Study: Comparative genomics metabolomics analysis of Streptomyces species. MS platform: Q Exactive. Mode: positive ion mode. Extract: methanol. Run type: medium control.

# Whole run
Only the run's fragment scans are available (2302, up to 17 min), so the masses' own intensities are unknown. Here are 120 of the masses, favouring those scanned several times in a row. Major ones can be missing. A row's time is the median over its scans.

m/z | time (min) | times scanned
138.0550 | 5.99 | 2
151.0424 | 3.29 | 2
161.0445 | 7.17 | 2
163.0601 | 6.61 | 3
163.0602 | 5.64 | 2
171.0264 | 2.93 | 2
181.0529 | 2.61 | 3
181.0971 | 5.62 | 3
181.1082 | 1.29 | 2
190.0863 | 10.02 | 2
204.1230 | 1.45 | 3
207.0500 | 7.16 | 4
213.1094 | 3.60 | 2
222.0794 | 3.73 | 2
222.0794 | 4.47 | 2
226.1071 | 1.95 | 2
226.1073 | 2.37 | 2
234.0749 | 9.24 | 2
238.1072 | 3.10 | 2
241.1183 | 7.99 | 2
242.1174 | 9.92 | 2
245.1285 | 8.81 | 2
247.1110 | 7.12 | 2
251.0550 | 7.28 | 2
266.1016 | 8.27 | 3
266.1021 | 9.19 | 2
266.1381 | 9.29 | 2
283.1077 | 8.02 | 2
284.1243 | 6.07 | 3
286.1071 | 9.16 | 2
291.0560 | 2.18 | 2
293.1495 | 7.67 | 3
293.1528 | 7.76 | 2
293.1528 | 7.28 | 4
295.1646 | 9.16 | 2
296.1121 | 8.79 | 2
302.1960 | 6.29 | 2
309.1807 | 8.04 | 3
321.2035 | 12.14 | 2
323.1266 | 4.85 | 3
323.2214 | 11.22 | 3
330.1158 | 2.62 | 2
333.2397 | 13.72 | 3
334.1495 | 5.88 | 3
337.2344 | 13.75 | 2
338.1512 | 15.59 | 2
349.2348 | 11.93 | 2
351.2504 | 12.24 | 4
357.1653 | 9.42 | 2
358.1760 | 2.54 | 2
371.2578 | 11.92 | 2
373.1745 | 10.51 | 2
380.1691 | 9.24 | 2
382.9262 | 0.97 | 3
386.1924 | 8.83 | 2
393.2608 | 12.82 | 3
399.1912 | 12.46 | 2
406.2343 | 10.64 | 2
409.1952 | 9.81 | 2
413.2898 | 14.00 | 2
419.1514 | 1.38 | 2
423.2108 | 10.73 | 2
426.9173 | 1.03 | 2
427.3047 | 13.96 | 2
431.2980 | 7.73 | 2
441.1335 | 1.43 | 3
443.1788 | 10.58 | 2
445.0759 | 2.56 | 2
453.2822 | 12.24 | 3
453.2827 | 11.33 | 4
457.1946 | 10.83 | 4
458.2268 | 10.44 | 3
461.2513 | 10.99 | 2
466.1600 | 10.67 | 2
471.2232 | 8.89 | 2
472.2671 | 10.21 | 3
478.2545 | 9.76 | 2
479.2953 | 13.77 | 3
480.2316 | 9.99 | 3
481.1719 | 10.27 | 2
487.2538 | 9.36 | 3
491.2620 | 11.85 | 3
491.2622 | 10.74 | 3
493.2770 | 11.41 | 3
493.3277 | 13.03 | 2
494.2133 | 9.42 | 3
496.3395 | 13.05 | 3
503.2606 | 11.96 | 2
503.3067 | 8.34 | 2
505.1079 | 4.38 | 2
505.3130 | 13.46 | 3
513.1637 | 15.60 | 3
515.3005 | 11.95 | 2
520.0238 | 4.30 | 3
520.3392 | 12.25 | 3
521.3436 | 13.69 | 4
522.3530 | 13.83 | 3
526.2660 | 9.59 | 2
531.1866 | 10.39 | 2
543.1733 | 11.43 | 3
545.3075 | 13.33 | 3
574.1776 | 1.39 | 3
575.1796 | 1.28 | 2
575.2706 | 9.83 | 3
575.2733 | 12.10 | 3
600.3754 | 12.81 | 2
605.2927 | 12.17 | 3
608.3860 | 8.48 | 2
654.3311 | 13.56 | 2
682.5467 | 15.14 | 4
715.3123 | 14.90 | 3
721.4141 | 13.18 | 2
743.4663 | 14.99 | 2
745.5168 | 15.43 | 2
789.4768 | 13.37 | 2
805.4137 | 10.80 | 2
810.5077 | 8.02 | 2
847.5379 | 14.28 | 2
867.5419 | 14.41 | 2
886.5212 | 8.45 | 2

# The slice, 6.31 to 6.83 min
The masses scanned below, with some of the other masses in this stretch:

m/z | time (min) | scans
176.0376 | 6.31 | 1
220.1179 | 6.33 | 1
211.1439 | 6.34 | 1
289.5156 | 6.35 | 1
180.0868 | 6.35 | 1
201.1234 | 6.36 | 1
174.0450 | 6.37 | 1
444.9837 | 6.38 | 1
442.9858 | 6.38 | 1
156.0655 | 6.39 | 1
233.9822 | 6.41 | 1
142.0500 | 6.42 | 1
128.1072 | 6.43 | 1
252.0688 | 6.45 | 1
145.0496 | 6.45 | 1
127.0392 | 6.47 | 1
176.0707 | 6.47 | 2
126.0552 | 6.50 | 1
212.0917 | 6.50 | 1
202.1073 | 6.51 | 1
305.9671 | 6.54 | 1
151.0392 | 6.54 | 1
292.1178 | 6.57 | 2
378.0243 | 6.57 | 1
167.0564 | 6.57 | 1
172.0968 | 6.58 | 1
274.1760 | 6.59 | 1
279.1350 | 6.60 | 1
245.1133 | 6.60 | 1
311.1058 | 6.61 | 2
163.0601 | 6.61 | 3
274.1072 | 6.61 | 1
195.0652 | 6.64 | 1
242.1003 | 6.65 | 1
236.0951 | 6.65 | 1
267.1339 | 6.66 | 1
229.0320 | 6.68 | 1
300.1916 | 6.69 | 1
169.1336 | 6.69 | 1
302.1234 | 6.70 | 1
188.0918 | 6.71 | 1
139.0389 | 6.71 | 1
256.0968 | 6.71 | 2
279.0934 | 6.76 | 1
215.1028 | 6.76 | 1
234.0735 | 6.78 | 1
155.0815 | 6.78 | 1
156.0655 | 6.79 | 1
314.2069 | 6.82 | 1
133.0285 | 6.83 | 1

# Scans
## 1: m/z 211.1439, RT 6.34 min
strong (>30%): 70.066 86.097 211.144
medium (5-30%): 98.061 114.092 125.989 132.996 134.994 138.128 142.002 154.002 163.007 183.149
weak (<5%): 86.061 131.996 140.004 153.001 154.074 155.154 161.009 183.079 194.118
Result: Tentatively Cyclo(proline-leucine), CC(C)CC1NC(=O)C2CCCN2C1=O or a related isomer (C11H18N2O2, [M+H]+).
Peak formulas, by exact mass: 70.066 C4H8N+; 86.061 C4H8NO+; 86.097 C5H12N+; 98.061 C5H8NO+; 114.092 C6H12NO+ (C5H7NO lost); 138.128 C9H16N+ (C2H3NO2 lost); 155.154 C9H19N2+ (C2O2 lost); 183.149 C10H19N2O+ (CO lost); 194.118 C11H16NO2+ (NH3 lost); 211.144 C11H19N2O2+ precursor

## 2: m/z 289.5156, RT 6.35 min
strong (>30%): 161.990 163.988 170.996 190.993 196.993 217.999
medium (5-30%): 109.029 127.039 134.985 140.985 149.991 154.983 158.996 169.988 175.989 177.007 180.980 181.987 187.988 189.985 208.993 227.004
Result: Not annotated.

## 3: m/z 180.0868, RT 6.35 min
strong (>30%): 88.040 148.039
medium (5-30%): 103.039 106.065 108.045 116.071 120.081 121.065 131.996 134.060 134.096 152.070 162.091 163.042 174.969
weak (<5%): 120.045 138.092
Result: Likely formula C6H13NO5 ([M+H]+, ion C6H14NO5+).

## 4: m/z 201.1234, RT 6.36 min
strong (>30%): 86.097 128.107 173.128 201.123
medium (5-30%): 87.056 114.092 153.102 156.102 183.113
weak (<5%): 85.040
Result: Ion formula C9H17N2O3+; adduct and structure open.
Peak formulas, by exact mass: 85.040 C3H5N2O+; 86.097 C5H12N+; 87.056 C3H7N2O+; 114.092 C6H12NO+ (C3H5NO2 lost); 128.107 C7H14NO+ (C2H3NO2 lost); 153.102 C8H13N2O+ (CH4O2 lost); 156.102 C8H14NO2+ (CH3NO lost); 173.128 C8H17N2O2+ (CO lost); 183.113 C9H15N2O2+ (H2O lost); 201.123 C9H17N2O3+ precursor

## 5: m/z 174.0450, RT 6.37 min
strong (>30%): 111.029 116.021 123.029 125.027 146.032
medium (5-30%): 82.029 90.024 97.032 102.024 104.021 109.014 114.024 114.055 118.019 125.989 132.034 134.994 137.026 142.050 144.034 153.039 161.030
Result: Mass differences fit CH2O to 144.034, C2H2O to 132.034. Fragments with one fitting formula: 114.055 C5H8NO2+, 82.029 C4H4NO+.

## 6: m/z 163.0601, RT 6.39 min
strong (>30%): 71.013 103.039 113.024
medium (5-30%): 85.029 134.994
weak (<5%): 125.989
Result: Ion formula C6H11O5+; adduct and structure open.
Peak formulas, by exact mass: 71.013 C3H3O2+ (C3H8O3 lost); 85.029 C4H5O2+ (C2H6O3 lost); 103.039 C4H7O3+ (C2H4O2 lost); 113.024 C5H5O3+

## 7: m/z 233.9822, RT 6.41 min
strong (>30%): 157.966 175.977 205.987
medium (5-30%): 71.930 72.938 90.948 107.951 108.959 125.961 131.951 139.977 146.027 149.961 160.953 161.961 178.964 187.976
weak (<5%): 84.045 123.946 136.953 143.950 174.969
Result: Reads as inorganic or metal-containing ion.

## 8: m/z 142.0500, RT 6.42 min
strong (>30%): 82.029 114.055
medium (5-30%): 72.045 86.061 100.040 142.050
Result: Ion formula C6H8NO3+; adduct and structure open.
Peak formulas, by exact mass: 72.045 C3H6NO+ (C3H2O2 lost); 82.029 C4H4NO+ (C2H4O2 lost); 86.061 C4H8NO+ (C2O2 lost); 100.040 C4H6NO2+ (C2H2O lost); 114.055 C5H8NO2+ (CO lost); 142.050 C6H8NO3+ precursor

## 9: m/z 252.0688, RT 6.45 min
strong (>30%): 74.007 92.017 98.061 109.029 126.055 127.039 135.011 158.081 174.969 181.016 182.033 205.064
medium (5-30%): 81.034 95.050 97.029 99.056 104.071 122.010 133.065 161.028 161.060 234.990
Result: Fragments with one fitting formula: 127.039 C6H7O3+, 126.055 C6H8NO2+, 109.029 C6H5O2+, 99.056 C4H7N2O+, 97.029 C5H5O2+, 95.050 C6H7O+, 81.034 C5H5O+.

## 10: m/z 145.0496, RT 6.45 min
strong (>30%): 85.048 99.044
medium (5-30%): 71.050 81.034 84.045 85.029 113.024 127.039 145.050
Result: Ion formula C6H9O4+; adduct and structure open.
Peak formulas, by exact mass: 71.050 C4H7O+ (C2H2O3 lost); 81.034 C5H5O+ (CH2O2 + H2O lost); 85.029 C4H5O2+ (C2H4O2 lost); 99.044 C5H7O2+ (CH2O2 lost); 113.024 C5H5O3+ (CH4O lost); 127.039 C6H7O3+ (H2O lost); 145.050 C6H9O4+ precursor

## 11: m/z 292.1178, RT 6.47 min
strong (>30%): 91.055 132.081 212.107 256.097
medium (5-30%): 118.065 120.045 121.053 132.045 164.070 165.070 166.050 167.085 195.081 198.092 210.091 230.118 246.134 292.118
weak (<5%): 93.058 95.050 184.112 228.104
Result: Likely formula C15H17NO5 ([M+H]+, ion C15H18NO5+).
Peak formulas, by exact mass: 91.055 C7H7+; 95.050 C6H7O+; 118.065 C8H8N+; 120.045 C7H6NO+; 132.045 C8H6NO+; 132.081 C9H10N+; 164.070 C9H10NO2+; 165.070 C13H9+; 166.050 C8H8NO3+; 167.085 C13H11+; 184.112 C13H14N+; 195.081 C14H11O+; 198.092 C13H12NO+ (C2H6O4 lost); 210.091 C14H12NO+; 212.107 C14H14NO+ (CH4O4 lost); 230.118 C14H16NO2+ (CH2O3 lost); 256.097 C15H14NO3+ (2 H2O lost); 292.118 C15H18NO5+ precursor

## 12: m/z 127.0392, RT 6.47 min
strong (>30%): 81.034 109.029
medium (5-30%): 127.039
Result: Ion formula C6H7O3+; adduct and structure open.
Peak formulas, by exact mass: 81.034 C5H5O+ (CH2O2 lost); 109.029 C6H5O2+ (H2O lost); 127.039 C6H7O3+ precursor

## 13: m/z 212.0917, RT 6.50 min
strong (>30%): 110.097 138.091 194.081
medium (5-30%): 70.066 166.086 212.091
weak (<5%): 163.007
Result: Likely formula C10H13NO4 ([M+H]+, ion C10H14NO4+).
Peak formulas, by exact mass: 70.066 C4H8N+; 110.097 C7H12N+; 138.091 C8H12NO+ (C2H2O3 lost); 166.086 C9H12NO2+ (CH2O2 lost); 194.081 C10H12NO3+ (H2O lost); 212.091 C10H14NO4+ precursor

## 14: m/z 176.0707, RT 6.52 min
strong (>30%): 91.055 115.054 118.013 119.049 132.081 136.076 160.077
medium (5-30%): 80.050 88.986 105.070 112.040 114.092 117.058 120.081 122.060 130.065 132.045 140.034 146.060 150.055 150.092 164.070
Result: Ion formula C10H10NO2+; adduct and structure open.
Peak formulas, by exact mass: 80.050 C5H6N+ (C5H4O2 lost); 91.055 C7H7+ (C3H3NO2 lost); 105.070 C8H9+ (C2HNO2 lost); 112.040 C5H6NO2+ (C5H4 lost); 115.054 C9H7+ (CH3NO2 lost); 117.058 C8H7N+•; 119.049 C8H7O+ (C2H3NO lost); 120.081 C8H10N+ (C2O2 lost); 122.060 C7H8NO+ (C3H2O lost); 130.065 C9H8N+ (CH2O2 lost); 132.045 C8H6NO+ (C2H4O lost); 132.081 C9H10N+ (CO2 lost); 146.060 C9H8NO+ (CH2O lost); 150.055 C8H8NO2+ (C2H2 lost)

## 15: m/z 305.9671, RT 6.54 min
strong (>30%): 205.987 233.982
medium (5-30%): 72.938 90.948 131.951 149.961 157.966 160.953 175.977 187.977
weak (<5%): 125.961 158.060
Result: Reads as inorganic or metal-containing ion.

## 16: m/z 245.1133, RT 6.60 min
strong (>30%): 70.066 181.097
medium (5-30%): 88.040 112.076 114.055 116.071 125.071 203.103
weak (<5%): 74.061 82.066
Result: Likely formula C10H16N2O5 ([M+H]+, ion C10H17N2O5+).
Possible structures for C10H16N2O5 [M+H]+ (probability): CC(=O)N1CCCC1C(=O)NC(CO)C(=O)O (in silico), p=9%; Prolylglutamic acid, O=C(O)CCC(NC(=O)C1CCCN1)C(=O)O, p=3%; not listed, p=88%
Peak formulas, by exact mass: 70.066 C4H8N+; 74.061 C3H8NO+; 82.066 C5H8N+; 88.040 C3H6NO2+; 112.076 C6H10NO+; 114.055 C5H8NO2+; 116.071 C5H10NO2+; 125.071 C6H9N2O+; 181.097 C9H13N2O2+ (CH2O2 + H2O lost); 203.103 C8H15N2O4+ (C2H2O lost)

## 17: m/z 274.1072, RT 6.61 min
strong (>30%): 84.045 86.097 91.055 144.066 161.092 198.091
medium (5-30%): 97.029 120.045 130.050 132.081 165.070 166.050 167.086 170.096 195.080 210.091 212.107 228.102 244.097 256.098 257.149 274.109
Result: Likely formula C15H15NO4 ([M+H]+, ion C15H16NO4+).
Peak formulas, by exact mass: 84.045 C4H6NO+; 91.055 C7H7+; 97.029 C5H5O2+; 120.045 C7H6NO+; 130.050 C5H8NO3+; 132.081 C9H10N+; 144.066 C6H10NO3+; 165.070 C13H9+; 166.050 C8H8NO3+; 167.086 C13H11+; 170.096 C12H12N+; 195.080 C14H11O+ (CH5NO3 lost); 198.091 C13H12NO+ (C2H4O3 lost); 210.091 C14H12NO+ (CH2O2 + H2O lost); 212.107 C14H14NO+ (CH2O3 lost); 228.102 C14H14NO2+ (CH2O2 lost); 244.097 C14H14NO3+ (CH2O lost); 256.098 C15H14NO3+ (H2O lost); 274.109 C15H16NO4+ precursor

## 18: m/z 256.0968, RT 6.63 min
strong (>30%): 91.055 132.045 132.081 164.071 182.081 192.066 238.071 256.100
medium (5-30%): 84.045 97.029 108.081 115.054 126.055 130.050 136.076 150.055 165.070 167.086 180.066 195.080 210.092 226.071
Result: Likely formula C15H13NO3 ([M+H]+, ion C15H14NO3+).
Possible structures for C15H13NO3 [M+H]+ (probability): Amfenac, Nc1c(CC(=O)O)cccc1C(=O)c1ccccc1, p=16%; not listed, p=84%
Peak formulas, by exact mass: 84.045 C4H6NO+; 91.055 C7H7+; 97.029 C5H5O2+; 108.081 C7H10N+; 115.054 C9H7+; 126.055 C6H8NO2+; 130.050 C5H8NO3+; 132.045 C8H6NO+; 132.081 C9H10N+; 136.076 C8H10NO+; 150.055 C8H8NO2+; 164.071 C9H10NO2+ (C6H4O lost); 165.070 C13H9+ (C2H5NO3 lost); 167.086 C13H11+ (C2H3NO3 lost); 180.066 C9H10NO3+ (C6H4 lost); 192.066 C10H10NO3+ (C5H4 lost); 195.080 C14H11O+ (CH3NO2 lost); 210.092 C14H12NO+ (CH2O2 lost)

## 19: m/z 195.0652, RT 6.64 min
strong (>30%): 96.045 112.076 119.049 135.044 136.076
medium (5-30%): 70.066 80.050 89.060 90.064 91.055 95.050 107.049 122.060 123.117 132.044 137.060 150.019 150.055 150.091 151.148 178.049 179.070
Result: Mass differences fit C2H4O2 to 135.044. Fragments with one fitting formula: 150.019 C7H4NO3+, 132.044 C8H6NO+, 122.060 C7H8NO+, 107.049 C7H7O+, 95.050 C6H7O+, 91.055 C7H7+, 89.060 C4H9O2+. Possible markers: 89.060 (polyethylene glycol unit).

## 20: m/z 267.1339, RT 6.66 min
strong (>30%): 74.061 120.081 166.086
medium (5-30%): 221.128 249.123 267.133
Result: H-Thr-Phe-OH, C13H18N2O4, [M+H]+, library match (level 2). SMILES CC(O)C(N)C(=O)NC(Cc1ccccc1)C(=O)O.
Peak formulas, by exact mass: 74.061 C3H8NO+; 120.081 C8H10N+ phenylalanine immonium; 166.086 C9H12NO2+ from *NC(Cc1ccccc1)C(=O)O; 221.128 C12H17N2O2+ (CH2O2 lost); 249.123 C13H17N2O3+ (H2O lost); 267.133 C13H19N2O4+ precursor

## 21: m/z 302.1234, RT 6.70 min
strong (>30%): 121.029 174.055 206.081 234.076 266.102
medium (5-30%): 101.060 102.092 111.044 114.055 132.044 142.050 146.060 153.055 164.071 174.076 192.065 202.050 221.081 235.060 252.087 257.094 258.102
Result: Likely formula C13H19NO7 ([M+H]+, ion C13H20NO7+).
Peak formulas, by exact mass: 101.060 C5H9O2+; 102.092 C5H12NO+; 111.044 C6H7O2+; 114.055 C5H8NO2+; 121.029 C7H5O2+; 132.044 C8H6NO+; 142.050 C6H8NO3+; 146.060 C9H8NO+; 153.055 C8H9O3+; 164.071 C9H10NO2+; 174.055 C10H8NO2+; 174.076 C7H12NO4+; 192.065 C10H10NO3+; 202.050 C11H8NO3+; 206.081 C11H12NO3+; 221.081 C12H13O4+; 234.076 C12H12NO4+; 235.060 C12H11O5+; 252.087 C12H14NO5+; 266.102 C13H16NO5+ (2 H2O lost)

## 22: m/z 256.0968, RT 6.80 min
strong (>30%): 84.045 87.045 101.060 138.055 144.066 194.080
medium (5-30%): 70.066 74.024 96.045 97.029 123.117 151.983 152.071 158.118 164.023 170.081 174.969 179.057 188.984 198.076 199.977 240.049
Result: Likely formula C15H13NO3 ([M+H]+, ion C15H14NO3+).

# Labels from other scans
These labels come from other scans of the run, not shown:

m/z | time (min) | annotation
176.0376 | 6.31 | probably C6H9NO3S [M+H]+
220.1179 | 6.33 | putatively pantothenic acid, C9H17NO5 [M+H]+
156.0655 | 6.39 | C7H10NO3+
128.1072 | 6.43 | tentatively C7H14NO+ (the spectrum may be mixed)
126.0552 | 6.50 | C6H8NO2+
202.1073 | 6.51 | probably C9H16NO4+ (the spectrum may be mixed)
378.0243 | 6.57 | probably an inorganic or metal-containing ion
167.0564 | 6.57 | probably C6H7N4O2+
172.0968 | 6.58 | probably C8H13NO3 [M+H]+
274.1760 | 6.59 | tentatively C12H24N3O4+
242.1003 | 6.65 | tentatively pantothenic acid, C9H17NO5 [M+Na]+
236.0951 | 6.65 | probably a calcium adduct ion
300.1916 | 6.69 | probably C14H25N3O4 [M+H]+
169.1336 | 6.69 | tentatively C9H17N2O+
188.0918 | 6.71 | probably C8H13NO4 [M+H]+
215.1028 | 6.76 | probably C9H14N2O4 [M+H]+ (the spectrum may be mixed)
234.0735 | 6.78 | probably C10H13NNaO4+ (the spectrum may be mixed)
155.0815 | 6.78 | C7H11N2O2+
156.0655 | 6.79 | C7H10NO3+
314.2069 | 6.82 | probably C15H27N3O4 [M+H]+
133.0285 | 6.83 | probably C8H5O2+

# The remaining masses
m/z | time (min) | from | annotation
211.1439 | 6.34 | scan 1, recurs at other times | tentatively Cyclo(proline-leucine) or an isomer, C11H18N2O2 [M+H]+ (perhaps background, or a peak's tail)
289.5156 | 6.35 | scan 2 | unassigned
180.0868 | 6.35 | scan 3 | probably C6H13NO5 [M+H]+
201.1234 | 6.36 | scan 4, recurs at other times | C9H17N2O3+ (perhaps background, or a peak's tail)
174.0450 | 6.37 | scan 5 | unassigned
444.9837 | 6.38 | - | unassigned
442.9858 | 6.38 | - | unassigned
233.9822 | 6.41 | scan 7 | probably an inorganic or metal-containing ion
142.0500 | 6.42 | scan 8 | C6H8NO3+
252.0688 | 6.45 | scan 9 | unassigned
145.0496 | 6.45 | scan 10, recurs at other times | C6H9O4+ (perhaps background, or a peak's tail)
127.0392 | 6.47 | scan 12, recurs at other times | C6H7O3+ (perhaps background, or a peak's tail)
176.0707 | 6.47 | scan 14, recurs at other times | C10H10NO2+ (perhaps background, or a peak's tail)
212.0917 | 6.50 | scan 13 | probably C10H13NO4 [M+H]+
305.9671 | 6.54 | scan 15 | probably an inorganic or metal-containing ion
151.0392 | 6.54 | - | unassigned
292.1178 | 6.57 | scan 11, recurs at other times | probably C15H17NO5 [M+H]+ (perhaps background, or a peak's tail)
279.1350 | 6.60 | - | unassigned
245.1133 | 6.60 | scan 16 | probably C10H16N2O5 [M+H]+
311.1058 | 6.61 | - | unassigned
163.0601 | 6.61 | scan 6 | C6H11O5+
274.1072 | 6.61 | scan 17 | probably C15H15NO4 [M+H]+
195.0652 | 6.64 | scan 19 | unassigned
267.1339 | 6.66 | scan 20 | putatively H-Thr-Phe-OH, C13H18N2O4 [M+H]+
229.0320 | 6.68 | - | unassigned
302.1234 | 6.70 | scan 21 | probably C13H19NO7 [M+H]+
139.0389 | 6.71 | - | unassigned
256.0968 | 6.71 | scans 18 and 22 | probably C15H13NO3 [M+H]+
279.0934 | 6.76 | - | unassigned